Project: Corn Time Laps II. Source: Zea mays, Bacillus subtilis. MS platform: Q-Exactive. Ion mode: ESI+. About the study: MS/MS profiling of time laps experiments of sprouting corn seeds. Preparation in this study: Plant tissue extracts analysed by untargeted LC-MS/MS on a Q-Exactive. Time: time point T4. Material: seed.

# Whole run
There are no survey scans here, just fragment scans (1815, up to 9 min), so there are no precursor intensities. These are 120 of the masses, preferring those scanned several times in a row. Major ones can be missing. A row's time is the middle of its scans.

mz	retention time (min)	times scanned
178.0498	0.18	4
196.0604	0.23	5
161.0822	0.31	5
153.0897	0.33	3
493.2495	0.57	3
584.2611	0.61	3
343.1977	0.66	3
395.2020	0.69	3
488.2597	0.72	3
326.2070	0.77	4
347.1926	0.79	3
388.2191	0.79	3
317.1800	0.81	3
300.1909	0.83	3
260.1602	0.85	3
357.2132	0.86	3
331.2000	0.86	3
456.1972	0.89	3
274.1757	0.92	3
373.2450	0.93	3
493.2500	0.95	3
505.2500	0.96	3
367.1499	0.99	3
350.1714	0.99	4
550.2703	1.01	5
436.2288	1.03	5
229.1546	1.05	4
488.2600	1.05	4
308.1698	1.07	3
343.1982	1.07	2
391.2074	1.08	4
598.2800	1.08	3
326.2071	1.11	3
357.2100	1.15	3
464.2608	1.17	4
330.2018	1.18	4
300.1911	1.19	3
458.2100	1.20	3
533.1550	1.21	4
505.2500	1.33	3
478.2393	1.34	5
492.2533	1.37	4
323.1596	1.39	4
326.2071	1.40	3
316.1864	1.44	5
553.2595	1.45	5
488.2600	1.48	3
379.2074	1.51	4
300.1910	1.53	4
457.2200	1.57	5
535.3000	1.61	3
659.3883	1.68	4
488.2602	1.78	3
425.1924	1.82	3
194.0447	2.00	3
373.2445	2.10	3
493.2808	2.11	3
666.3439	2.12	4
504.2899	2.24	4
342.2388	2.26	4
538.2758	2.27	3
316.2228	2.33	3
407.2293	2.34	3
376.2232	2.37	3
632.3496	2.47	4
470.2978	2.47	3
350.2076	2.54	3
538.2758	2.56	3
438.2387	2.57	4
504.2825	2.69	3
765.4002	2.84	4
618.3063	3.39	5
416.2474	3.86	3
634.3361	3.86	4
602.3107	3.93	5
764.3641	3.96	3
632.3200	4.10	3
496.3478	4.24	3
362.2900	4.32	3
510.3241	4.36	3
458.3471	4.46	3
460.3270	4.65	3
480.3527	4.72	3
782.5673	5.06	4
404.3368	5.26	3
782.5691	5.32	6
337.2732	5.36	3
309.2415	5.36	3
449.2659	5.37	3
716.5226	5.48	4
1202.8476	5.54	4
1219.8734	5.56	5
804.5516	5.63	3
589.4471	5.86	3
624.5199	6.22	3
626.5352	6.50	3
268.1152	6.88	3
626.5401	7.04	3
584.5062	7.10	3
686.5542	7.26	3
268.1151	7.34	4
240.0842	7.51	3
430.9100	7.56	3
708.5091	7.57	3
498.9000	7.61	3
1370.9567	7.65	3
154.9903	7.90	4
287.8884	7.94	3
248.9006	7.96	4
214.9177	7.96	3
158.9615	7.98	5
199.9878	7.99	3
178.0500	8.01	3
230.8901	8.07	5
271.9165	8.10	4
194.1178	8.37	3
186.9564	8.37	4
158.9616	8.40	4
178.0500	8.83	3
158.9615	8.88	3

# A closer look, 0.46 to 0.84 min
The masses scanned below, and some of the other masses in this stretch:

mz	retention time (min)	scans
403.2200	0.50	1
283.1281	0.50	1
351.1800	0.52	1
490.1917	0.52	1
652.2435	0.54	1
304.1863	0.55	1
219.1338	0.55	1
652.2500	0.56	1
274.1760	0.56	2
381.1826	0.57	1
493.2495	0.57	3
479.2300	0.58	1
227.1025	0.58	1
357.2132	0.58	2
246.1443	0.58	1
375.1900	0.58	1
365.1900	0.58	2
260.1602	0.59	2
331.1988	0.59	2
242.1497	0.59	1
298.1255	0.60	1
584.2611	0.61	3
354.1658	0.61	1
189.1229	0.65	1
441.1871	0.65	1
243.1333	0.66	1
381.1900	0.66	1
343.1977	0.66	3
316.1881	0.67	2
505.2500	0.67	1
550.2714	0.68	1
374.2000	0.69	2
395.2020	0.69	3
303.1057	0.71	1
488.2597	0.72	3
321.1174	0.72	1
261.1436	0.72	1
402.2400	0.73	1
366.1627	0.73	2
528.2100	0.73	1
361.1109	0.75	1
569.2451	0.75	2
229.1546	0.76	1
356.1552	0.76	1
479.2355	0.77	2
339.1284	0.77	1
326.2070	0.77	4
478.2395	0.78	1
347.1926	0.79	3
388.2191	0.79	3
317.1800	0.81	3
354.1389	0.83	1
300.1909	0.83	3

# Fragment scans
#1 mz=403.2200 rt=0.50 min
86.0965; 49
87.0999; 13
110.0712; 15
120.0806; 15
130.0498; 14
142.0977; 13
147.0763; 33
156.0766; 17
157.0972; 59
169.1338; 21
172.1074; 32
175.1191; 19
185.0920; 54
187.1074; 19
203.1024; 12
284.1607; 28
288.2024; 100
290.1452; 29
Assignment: By mass alone: 172.1074 C7H14N3O2+, 169.1338 C9H17N2O+, 157.0972 C7H13N2O2+, 156.0766 C6H10N3O2+, 147.0763 C5H11N2O3+, 130.0498 C5H8NO3+, 120.0806 C8H10N+, 110.0712 C5H8N3+, 86.0965 C5H12N+. Formula: undetermined. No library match.

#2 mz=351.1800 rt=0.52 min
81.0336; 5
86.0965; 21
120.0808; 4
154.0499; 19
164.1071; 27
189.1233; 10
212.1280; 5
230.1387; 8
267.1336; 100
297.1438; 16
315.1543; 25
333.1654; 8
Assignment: By mass alone: 164.1071 C10H14NO+, 86.0965 C5H12N+, 81.0336 C5H5O+. Formula: undetermined. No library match.

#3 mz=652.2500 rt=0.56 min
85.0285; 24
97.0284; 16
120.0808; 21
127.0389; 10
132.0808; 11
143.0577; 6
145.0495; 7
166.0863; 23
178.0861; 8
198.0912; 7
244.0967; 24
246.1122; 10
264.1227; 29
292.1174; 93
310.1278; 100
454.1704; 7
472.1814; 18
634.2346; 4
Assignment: By mass alone: 132.0808 C9H10N+, 127.0389 C6H7O3+, 120.0808 C8H10N+, 97.0284 C5H5O2+, 85.0285 C4H5O2+. Tentative formulas, best first: C33H38N3O11+ 0.11. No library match.

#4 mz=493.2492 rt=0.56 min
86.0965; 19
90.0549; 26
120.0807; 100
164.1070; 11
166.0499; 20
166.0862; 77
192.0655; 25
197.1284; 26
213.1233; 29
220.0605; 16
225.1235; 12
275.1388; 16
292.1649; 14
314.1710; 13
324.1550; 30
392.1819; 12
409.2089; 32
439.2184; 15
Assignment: Best ion formula, uncertain: C20H37N4O10+.
Annotated peaks: 86.0965 = C5H12N+ | 90.0549 = C3H8NO2+ | 120.0807 = C8H10N+ | 164.1070 = C10H14NO+ | 166.0499 = C8H8NO3+ | 166.0862 = C9H12NO2+ | 192.0655 = C10H10NO3+ | 197.1284 = C10H17N2O2+ | 213.1233 = C10H17N2O3+ | 220.0605 = C11H10NO4+ | 225.1235 = C11H17N2O3+ | 314.1710 = C14H24N3O5+ | 392.1819 = C19H26N3O6+ | 439.2184 = C20H31N4O7+

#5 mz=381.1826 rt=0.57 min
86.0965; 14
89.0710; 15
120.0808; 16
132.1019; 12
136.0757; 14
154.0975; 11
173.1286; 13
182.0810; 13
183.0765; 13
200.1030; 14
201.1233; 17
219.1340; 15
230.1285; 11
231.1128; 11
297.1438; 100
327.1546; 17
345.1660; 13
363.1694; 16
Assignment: By mass alone: 173.1286 C8H17N2O2+, 154.0975 C7H12N3O+, 136.0757 C8H10NO+, 132.1019 C6H14NO2+, 120.0808 C8H10N+, 89.0710 C3H9N2O+, 86.0965 C5H12N+. Formula: undetermined. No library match.

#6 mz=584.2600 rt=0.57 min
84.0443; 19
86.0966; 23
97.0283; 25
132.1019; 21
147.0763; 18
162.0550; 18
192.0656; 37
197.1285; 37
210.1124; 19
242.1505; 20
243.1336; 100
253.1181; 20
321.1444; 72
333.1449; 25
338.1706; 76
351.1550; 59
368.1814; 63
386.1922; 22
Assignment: By mass alone: 147.0763 C5H11N2O3+, 132.1019 C6H14NO2+, 97.0283 C5H5O2+, 86.0966 C5H12N+, 84.0443 C4H6NO+. Tentative formulas, best first: C30H38N3O9+ 0.44. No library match.

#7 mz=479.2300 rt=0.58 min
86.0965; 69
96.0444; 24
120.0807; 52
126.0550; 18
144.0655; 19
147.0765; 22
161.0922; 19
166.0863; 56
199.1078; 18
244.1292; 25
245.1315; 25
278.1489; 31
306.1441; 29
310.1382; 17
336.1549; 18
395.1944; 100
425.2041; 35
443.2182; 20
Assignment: By mass alone: 161.0922 C6H13N2O3+, 147.0765 C5H11N2O3+, 144.0655 C6H10NO3+, 126.0550 C6H8NO2+, 120.0807 C8H10N+, 96.0444 C5H6NO+, 86.0965 C5H12N+. Formula: undetermined. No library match.

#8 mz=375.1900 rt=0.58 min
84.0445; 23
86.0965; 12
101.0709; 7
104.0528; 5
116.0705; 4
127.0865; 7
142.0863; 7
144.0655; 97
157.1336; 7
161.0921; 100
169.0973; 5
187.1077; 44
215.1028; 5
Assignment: By mass alone: 161.0921 C6H13N2O3+, 157.1336 C8H17N2O+, 144.0655 C6H10NO3+, 142.0863 C7H12NO2+, 127.0865 C6H11N2O+, 101.0709 C4H9N2O+, 86.0965 C5H12N+, 84.0445 C4H6NO+. Tentative formulas, best first: C20H27N2O5+ 0.15. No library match.

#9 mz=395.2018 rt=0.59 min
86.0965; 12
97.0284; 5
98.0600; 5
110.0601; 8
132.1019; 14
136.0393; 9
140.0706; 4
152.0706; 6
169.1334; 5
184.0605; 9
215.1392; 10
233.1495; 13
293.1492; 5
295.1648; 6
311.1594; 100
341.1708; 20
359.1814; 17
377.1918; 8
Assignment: Ion C16H31N2O9+, likely [M+H]+ of C16H30N2O9; structure open.
Annotated peaks: 86.0965 = C5H12N+ | 97.0284 = C5H5O2+ | 98.0600 = C5H8NO+ | 110.0601 = C6H8NO+ | 132.1019 = C6H14NO2+ | 136.0393 = C7H6NO2+ | 140.0706 = C7H10NO2+ | 152.0706 = C8H10NO2+ | 169.1334 = C9H17N2O+ | 184.0605 = C8H10NO4+ | 215.1392 = C10H19N2O3+ | 233.1495 = C10H21N2O4+ | 293.1492 = C15H21N2O4+ | 295.1648 = C15H23N2O4+ | 311.1594 = C15H23N2O5+ | 341.1708 = C16H25N2O6+ | 359.1814 = C16H27N2O7+ | 377.1918 = C16H29N2O8+

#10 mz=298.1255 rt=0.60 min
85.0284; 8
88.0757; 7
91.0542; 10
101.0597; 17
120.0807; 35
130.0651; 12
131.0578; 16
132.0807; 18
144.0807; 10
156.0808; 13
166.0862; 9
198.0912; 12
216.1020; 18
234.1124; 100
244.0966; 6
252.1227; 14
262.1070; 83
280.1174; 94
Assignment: By mass alone: 156.0808 C11H10N+, 144.0807 C10H10N+, 132.0807 C9H10N+, 130.0651 C9H8N+, 120.0807 C8H10N+, 101.0597 C5H9O2+, 91.0542 C7H7+, 88.0757 C4H10NO+, 85.0284 C4H5O2+. Formula: undetermined. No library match.

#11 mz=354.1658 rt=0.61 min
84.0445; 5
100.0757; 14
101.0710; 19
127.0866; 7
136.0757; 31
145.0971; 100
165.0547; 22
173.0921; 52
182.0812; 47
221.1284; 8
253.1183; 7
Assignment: Ion C16H24N3O6+, likely [M+H]+ of C16H23N3O6; structure open.
Structure candidates for C16H23N3O6 [M+H]+, most likely first: Thr-Ala-Tyr, CC(NC(=O)C(N)C(C)O)C(=O)NC(Cc1ccc(O)cc1)C(=O)O, p=0.07 | Ala-Thr-Tyr, CC(N)C(=O)NC(C(=O)NC(Cc1ccc(O)cc1)C(=O)O)C(C)O, p=0.04 | something else, p=0.89
Annotated peaks: 84.0445 = C4H6NO+ | 100.0757 = C5H10NO+ | 101.0710 = C4H9N2O+ | 127.0866 = C6H11N2O+ | 136.0757 = C8H10NO+ | 145.0971 = C6H13N2O2+ | 165.0547 = C9H9O3+ | 173.0921 = C7H13N2O3+ | 182.0812 = C9H12NO3+ | 221.1284 = C12H17N2O2+ | 253.1183 = C12H17N2O4+

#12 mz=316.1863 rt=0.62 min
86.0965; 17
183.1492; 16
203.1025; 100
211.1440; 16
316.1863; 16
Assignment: Tentatively Ile-Pro-Ser, CCC(C)C(N)C(=O)N1CCCC1C(=O)NC(CO)C(=O)O or a related isomer (C14H25N3O5, [M+H]+).
Structure candidates for C14H25N3O5 [M+H]+, most likely first: Ile-Pro-Ser, CCC(C)C(N)C(=O)N1CCCC1C(=O)NC(CO)C(=O)O, p=0.25 | Leu-Pro-Ser, CC(C)CC(N)C(=O)N1CCCC1C(=O)NC(CO)C(=O)O, p=0.20 | something else, p=0.55
Annotated peaks: 86.0965 = C5H12N+ | 183.1492 = C10H19N2O+ | 203.1025 = C8H15N2O4+ | 211.1440 = C11H19N2O2+ | 316.1863 = C14H26N3O5+ precursor

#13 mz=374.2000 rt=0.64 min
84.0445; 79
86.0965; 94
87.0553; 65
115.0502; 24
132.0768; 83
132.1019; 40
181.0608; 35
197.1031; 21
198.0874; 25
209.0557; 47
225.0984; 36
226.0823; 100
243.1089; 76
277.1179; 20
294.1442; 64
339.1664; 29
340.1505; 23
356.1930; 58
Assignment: By mass alone: 132.1019 C6H14NO2+, 115.0502 C4H7N2O2+, 87.0553 C3H7N2O+, 86.0965 C5H12N+, 84.0445 C4H6NO+. Formula: undetermined. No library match.

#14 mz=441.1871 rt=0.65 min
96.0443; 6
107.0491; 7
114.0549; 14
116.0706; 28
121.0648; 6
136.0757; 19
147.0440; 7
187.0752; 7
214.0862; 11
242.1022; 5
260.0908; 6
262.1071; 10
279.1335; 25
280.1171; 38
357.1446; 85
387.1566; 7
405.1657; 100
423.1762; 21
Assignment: Ion C20H29N2O9+, likely [M+H]+ of C20H28N2O9; structure open.
Structure candidates for C20H28N2O9 [M+H]+, most likely first: O=C(CNC(Cc1ccc(O)cc1)C(=O)N1CCCC1C(=O)O)C(O)C(O)C(O)CO (in silico), p=0.09 | O=C(O)C1CCCN1C(=O)C(Cc1ccc(O)cc1)NCC1(O)OC(CO)C(O)C1O (in silico), p=0.05 | something else, p=0.86
Annotated peaks: 96.0443 = C5H6NO+ | 107.0491 = C7H7O+ | 114.0549 = C5H8NO2+ | 116.0706 = C5H10NO2+ | 121.0648 = C8H9O+ | 136.0757 = C8H10NO+ | 147.0440 = C9H7O2+ | 187.0752 = C12H11O2+ | 214.0862 = C13H12NO2+ | 242.1022 = C11H16NO5+ | 260.0908 = C14H14NO4+ | 262.1071 = C14H16NO4+ | 279.1335 = C14H19N2O4+ | 280.1171 = C14H18NO5+ | 357.1446 = C19H21N2O5+ | 387.1566 = C20H23N2O6+ | 405.1657 = C20H25N2O7+ | 423.1762 = C20H27N2O8+

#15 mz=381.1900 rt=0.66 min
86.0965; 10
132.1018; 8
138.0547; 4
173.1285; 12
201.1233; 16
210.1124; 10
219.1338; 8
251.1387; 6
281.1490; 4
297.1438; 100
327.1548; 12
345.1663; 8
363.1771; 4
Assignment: By mass alone: 173.1285 C8H17N2O2+, 132.1018 C6H14NO2+, 86.0965 C5H12N+. Formula: undetermined. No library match.

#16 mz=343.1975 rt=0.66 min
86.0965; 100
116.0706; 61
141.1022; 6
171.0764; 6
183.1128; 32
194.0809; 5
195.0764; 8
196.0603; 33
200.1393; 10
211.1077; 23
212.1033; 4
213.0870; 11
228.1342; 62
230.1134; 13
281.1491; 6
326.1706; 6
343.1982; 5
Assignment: Tentatively Leu-Asn-Pro, CC(C)CC(N)C(=O)NC(CC(N)=O)C(=O)N1CCCC1C(=O)O or a related isomer (C15H26N4O5, [M+H]+).
Annotated peaks: 86.0965 = C5H12N+ | 116.0706 = C5H10NO2+ | 141.1022 = C7H13N2O+ | 171.0764 = C7H11N2O3+ | 183.1128 = C9H15N2O2+ | 194.0809 = C10H12NO3+ | 195.0764 = C9H11N2O3+ | 196.0603 = C9H10NO4+ | 200.1393 = C9H18N3O2+ | 211.1077 = C10H15N2O3+ | 212.1033 = C9H14N3O3+ | 213.0870 = C9H13N2O4+ | 228.1342 = C10H18N3O3+ | 230.1134 = C9H16N3O4+ | 281.1491 = C14H21N2O4+ | 326.1706 = C15H24N3O5+ | 343.1982 = C15H27N4O5+ precursor

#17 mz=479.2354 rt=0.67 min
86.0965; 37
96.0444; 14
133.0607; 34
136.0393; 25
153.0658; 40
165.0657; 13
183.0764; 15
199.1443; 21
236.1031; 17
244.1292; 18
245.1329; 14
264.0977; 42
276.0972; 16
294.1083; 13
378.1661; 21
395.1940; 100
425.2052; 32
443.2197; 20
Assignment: Neutral losses: 3 H2O to 425.2052. By mass alone: 153.0658 C7H9N2O2+, 96.0444 C5H6NO+, 86.0965 C5H12N+. Formula: undetermined. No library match.

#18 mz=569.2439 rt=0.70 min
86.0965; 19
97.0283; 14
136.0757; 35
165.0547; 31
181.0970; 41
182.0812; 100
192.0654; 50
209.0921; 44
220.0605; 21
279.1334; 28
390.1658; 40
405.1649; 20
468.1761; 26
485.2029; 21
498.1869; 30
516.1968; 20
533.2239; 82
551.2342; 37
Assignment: Ion C25H37N4O11+, likely [M+H]+ of C25H36N4O11; structure open.
Structure candidates for C25H36N4O11 [M+H]+, most likely first: NC(=O)CCC(NCC(=O)C(O)C(O)C(O)CO)C(=O)N1CCCC1C(=O)NC(Cc1ccc(O)cc1)C(=O)O (in silico), p=0.11 | something else, p=0.89
Annotated peaks: 86.0965 = C5H12N+ | 97.0283 = C5H5O2+ | 136.0757 = C8H10NO+ | 165.0547 = C9H9O3+ | 181.0970 = C9H13N2O2+ | 182.0812 = C9H12NO3+ | 192.0654 = C10H10NO3+ | 209.0921 = C10H13N2O3+ | 220.0605 = C11H10NO4+ | 279.1334 = C14H19N2O4+ | 390.1658 = C19H24N3O6+ | 405.1649 = C20H25N2O7+ | 468.1761 = C24H26N3O7+ | 498.1869 = C25H28N3O8+ | 516.1968 = C25H30N3O9+ | 533.2239 = C25H33N4O9+ | 551.2342 = C25H35N4O10+

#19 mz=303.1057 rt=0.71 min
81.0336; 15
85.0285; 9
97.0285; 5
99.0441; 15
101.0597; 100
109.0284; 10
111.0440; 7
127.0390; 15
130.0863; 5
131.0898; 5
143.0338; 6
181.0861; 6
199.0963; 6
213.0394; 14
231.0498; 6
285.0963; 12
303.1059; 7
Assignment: Best ion formula, uncertain: C13H19O8+. Another ion of the same compound would help confirm this.
Annotated peaks: 81.0336 = C5H5O+ | 85.0285 = C4H5O2+ | 97.0285 = C5H5O2+ | 99.0441 = C5H7O2+ | 101.0597 = C5H9O2+ | 109.0284 = C6H5O2+ | 111.0440 = C6H7O2+ | 127.0390 = C6H7O3+ | 143.0338 = C6H7O4+ | 181.0861 = C10H13O3+ | 199.0963 = C10H15O4+ | 213.0394 = C9H9O6+ | 231.0498 = C9H11O7+ | 285.0963 = C13H17O7+ | 303.1059 = C13H19O8+ precursor

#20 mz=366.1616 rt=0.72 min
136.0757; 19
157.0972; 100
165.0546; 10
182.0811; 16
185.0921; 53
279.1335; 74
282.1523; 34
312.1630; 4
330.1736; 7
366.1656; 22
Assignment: By mass alone: 157.0972 C7H13N2O2+, 136.0757 C8H10NO+. Tentative formulas, best first: C12H24N5O8+ 0.32. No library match.

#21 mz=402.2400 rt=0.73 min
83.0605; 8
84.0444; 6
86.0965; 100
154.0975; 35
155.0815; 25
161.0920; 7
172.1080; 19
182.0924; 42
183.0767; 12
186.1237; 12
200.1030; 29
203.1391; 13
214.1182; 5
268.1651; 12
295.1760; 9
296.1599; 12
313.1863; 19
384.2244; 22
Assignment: By mass alone: 172.1080 C7H14N3O2+, 161.0920 C6H13N2O3+, 155.0815 C7H11N2O2+, 154.0975 C7H12N3O+, 86.0965 C5H12N+, 84.0444 C4H6NO+, 83.0605 C4H7N2+. Formula: undetermined. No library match.

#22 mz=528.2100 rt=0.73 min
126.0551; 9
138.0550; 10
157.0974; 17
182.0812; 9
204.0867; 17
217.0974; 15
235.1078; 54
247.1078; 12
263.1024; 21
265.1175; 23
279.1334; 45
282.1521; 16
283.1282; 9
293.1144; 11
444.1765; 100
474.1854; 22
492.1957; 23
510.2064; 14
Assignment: By mass alone: 157.0974 C7H13N2O2+, 138.0550 C7H8NO2+, 126.0551 C6H8NO2+. Tentative formulas, best first: C23H35N3O9P+ 0.11. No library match.

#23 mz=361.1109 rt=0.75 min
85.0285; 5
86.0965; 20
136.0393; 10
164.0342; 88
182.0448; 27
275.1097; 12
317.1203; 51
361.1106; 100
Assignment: Neutral losses: CO2 to 317.1203, C3H2O3 to 275.1097. By mass alone: 86.0965 C5H12N+, 85.0285 C4H5O2+. Formula: undetermined. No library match.

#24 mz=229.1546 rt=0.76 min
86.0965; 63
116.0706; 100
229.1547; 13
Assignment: The ion is C11H21N2O3+. Possibly formed in the source.
Annotated peaks: 86.0965 = C5H12N+ | 116.0706 = C5H10NO2+ | 229.1547 = C11H21N2O3+ precursor

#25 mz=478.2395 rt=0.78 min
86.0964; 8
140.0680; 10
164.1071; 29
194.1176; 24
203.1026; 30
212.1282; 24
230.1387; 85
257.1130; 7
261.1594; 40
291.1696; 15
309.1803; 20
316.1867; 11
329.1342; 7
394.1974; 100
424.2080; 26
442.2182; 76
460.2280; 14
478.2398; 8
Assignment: Neutral losses: H2O to 460.2280, 2 H2O to 442.2182, 3 H2O to 424.2080, C6H10O5 to 316.1867. Tentative formulas, best first: C20H36N3O10+ 0.63. The first would be C20H35N3O10 as [M+H]+. If C20H36N3O10+: fragments: 460.2280 C20H34N3O9+, 442.2182 C20H32N3O8+, 424.2080 C20H30N3O7+, 394.1974 C19H28N3O6+, 329.1342 C14H21N2O7+, 316.1867 C14H26N3O5+, 309.1803 C16H25N2O4+, 261.1594 C15H21N2O2+, 257.1130 C11H17N2O5+, 230.1387 C11H20NO4+, 212.1282 C11H18NO3+, 203.1026 C8H15N2O4+, 194.1176 C11H16NO2+, 164.1071 C10H14NO+, 86.0964 C5H12N+. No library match.

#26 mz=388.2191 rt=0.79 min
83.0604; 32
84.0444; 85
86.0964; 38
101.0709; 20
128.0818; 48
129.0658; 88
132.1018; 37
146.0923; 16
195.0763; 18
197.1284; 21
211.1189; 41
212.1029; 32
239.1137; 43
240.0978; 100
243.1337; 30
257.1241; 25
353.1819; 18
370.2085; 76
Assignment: Ion C16H30N5O6+, likely [M+H]+ of C16H29N5O6; structure open.
Structure candidates for C16H29N5O6 [M+H]+, most likely first: Gln-Gln-Leu, CC(C)CC(NC(=O)C(CCC(N)=O)NC(=O)C(N)CCC(N)=O)C(=O)O, p=0.28 | Gln-Gln-Ile, CCC(C)C(NC(=O)C(CCC(N)=O)NC(=O)C(N)CCC(N)=O)C(=O)O, p=0.15 | something else, p=0.57
Annotated peaks: 83.0604 = C4H7N2+ | 84.0444 = C4H6NO+ | 86.0964 = C5H12N+ | 101.0709 = C4H9N2O+ | 128.0818 = C5H10N3O+ | 129.0658 = C5H9N2O2+ | 132.1018 = C6H14NO2+ | 146.0923 = C5H12N3O2+ | 195.0763 = C9H11N2O3+ | 197.1284 = C10H17N2O2+ | 211.1189 = C9H15N4O2+ | 212.1029 = C9H14N3O3+ | 239.1137 = C10H15N4O3+ | 240.0978 = C10H14N3O4+ | 243.1337 = C11H19N2O4+ | 257.1241 = C10H17N4O4+ | 353.1819 = C16H25N4O5+ | 370.2085 = C16H28N5O5+

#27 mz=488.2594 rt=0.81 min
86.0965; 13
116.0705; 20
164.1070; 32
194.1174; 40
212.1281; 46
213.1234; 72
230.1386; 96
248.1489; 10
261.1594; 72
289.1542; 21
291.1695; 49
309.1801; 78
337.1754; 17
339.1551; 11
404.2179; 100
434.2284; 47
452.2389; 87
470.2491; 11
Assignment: Ion C22H38N3O9+, likely [M+H]+ of C22H37N3O9; structure open.
Structure candidates for C22H37N3O9 [M+H]+, most likely first: CC(C)CC(NCC(=O)C(O)C(O)C(O)CO)C(=O)N1CCCC1C(=O)N1CCCC1C(=O)O (in silico), p=0.09 | CCC(C)C(NCC(=O)C(O)C(O)C(O)CO)C(=O)N1CCCC1C(=O)N1CCCC1C(=O)O (in silico), p=0.05 | something else, p=0.86
Annotated peaks: 86.0965 = C5H12N+ | 116.0705 = C5H10NO2+ | 164.1070 = C10H14NO+ | 194.1174 = C11H16NO2+ | 212.1281 = C11H18NO3+ | 213.1234 = C10H17N2O3+ | 230.1386 = C11H20NO4+ | 248.1489 = C11H22NO5+ | 261.1594 = C15H21N2O2+ | 291.1695 = C16H23N2O3+ | 309.1801 = C16H25N2O4+ | 337.1754 = C17H25N2O5+ | 339.1551 = C16H23N2O6+ | 404.2179 = C21H30N3O5+ | 434.2284 = C22H32N3O6+ | 452.2389 = C22H34N3O7+ | 470.2491 = C22H36N3O8+

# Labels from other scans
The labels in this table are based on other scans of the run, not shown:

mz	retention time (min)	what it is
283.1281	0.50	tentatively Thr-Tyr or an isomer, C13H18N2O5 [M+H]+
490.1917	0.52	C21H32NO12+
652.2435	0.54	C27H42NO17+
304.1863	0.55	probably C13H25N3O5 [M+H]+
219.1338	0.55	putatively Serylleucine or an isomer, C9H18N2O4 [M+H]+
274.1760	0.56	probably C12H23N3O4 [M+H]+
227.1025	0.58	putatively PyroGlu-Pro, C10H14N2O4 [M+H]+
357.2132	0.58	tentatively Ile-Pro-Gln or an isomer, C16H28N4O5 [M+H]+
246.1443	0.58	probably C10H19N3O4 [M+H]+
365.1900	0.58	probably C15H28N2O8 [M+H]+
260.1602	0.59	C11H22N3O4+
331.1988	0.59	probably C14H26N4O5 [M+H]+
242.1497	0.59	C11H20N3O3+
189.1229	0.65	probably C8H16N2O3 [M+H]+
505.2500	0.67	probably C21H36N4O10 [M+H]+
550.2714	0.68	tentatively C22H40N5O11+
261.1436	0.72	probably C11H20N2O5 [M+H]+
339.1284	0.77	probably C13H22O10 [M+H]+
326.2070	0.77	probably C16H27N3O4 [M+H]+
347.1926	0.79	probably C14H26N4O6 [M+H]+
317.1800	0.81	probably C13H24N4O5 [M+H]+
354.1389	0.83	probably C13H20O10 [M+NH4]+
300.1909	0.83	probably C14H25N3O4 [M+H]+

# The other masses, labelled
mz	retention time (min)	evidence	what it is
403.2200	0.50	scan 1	not assigned
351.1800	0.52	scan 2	not assigned
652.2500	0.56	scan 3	not assigned
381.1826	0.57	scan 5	not assigned
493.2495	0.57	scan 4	tentatively C20H37N4O10+
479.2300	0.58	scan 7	not assigned
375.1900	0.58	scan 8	not assigned
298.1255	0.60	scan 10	not assigned
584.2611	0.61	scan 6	not assigned
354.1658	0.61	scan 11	probably C16H23N3O6 [M+H]+
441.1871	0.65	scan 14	probably C20H28N2O9 [M+H]+
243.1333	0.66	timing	probably [M+H-H2O]+ of the molecule that gives 261.1436 (C11H20N2O5)
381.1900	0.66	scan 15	not assigned
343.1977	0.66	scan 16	tentatively Leu-Asn-Pro or an isomer, C15H26N4O5 [M+H]+
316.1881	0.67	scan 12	tentatively Ile-Pro-Ser or an isomer, C14H25N3O5 [M+H]+
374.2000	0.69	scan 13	not assigned
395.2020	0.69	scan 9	probably C16H30N2O9 [M+H]+
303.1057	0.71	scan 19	tentatively C13H19O8+
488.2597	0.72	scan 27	probably C22H37N3O9 [M+H]+
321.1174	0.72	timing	probably [M+H-H2O]+ of the molecule that gives 339.1284 (C13H22O10)
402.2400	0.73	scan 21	not assigned
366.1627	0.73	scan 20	not assigned
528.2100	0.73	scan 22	not assigned
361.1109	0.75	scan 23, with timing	probably [M+Na]+ of the molecule that gives 339.1284 (C13H22O10)
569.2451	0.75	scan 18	probably C25H36N4O11 [M+H]+
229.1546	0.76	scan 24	C11H21N2O3+
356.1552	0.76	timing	probably [M+NH4]+ of the molecule that gives 339.1284 (C13H22O10)
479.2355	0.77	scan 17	not assigned
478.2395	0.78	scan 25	not assigned
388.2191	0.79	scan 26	probably C16H29N5O6 [M+H]+

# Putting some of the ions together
- At 0.72 min, 2 masses probably come from one molecule, C11H20N2O5: 261.1436 [M+H]+ and 243.1333 [M+H-H2O]+.
- At 0.77 min, 4 masses probably come from one molecule, C13H22O10: 339.1284 [M+H]+, 361.1109 [M+Na]+, 356.1552 [M+NH4]+ and 321.1174 [M+H-H2O]+.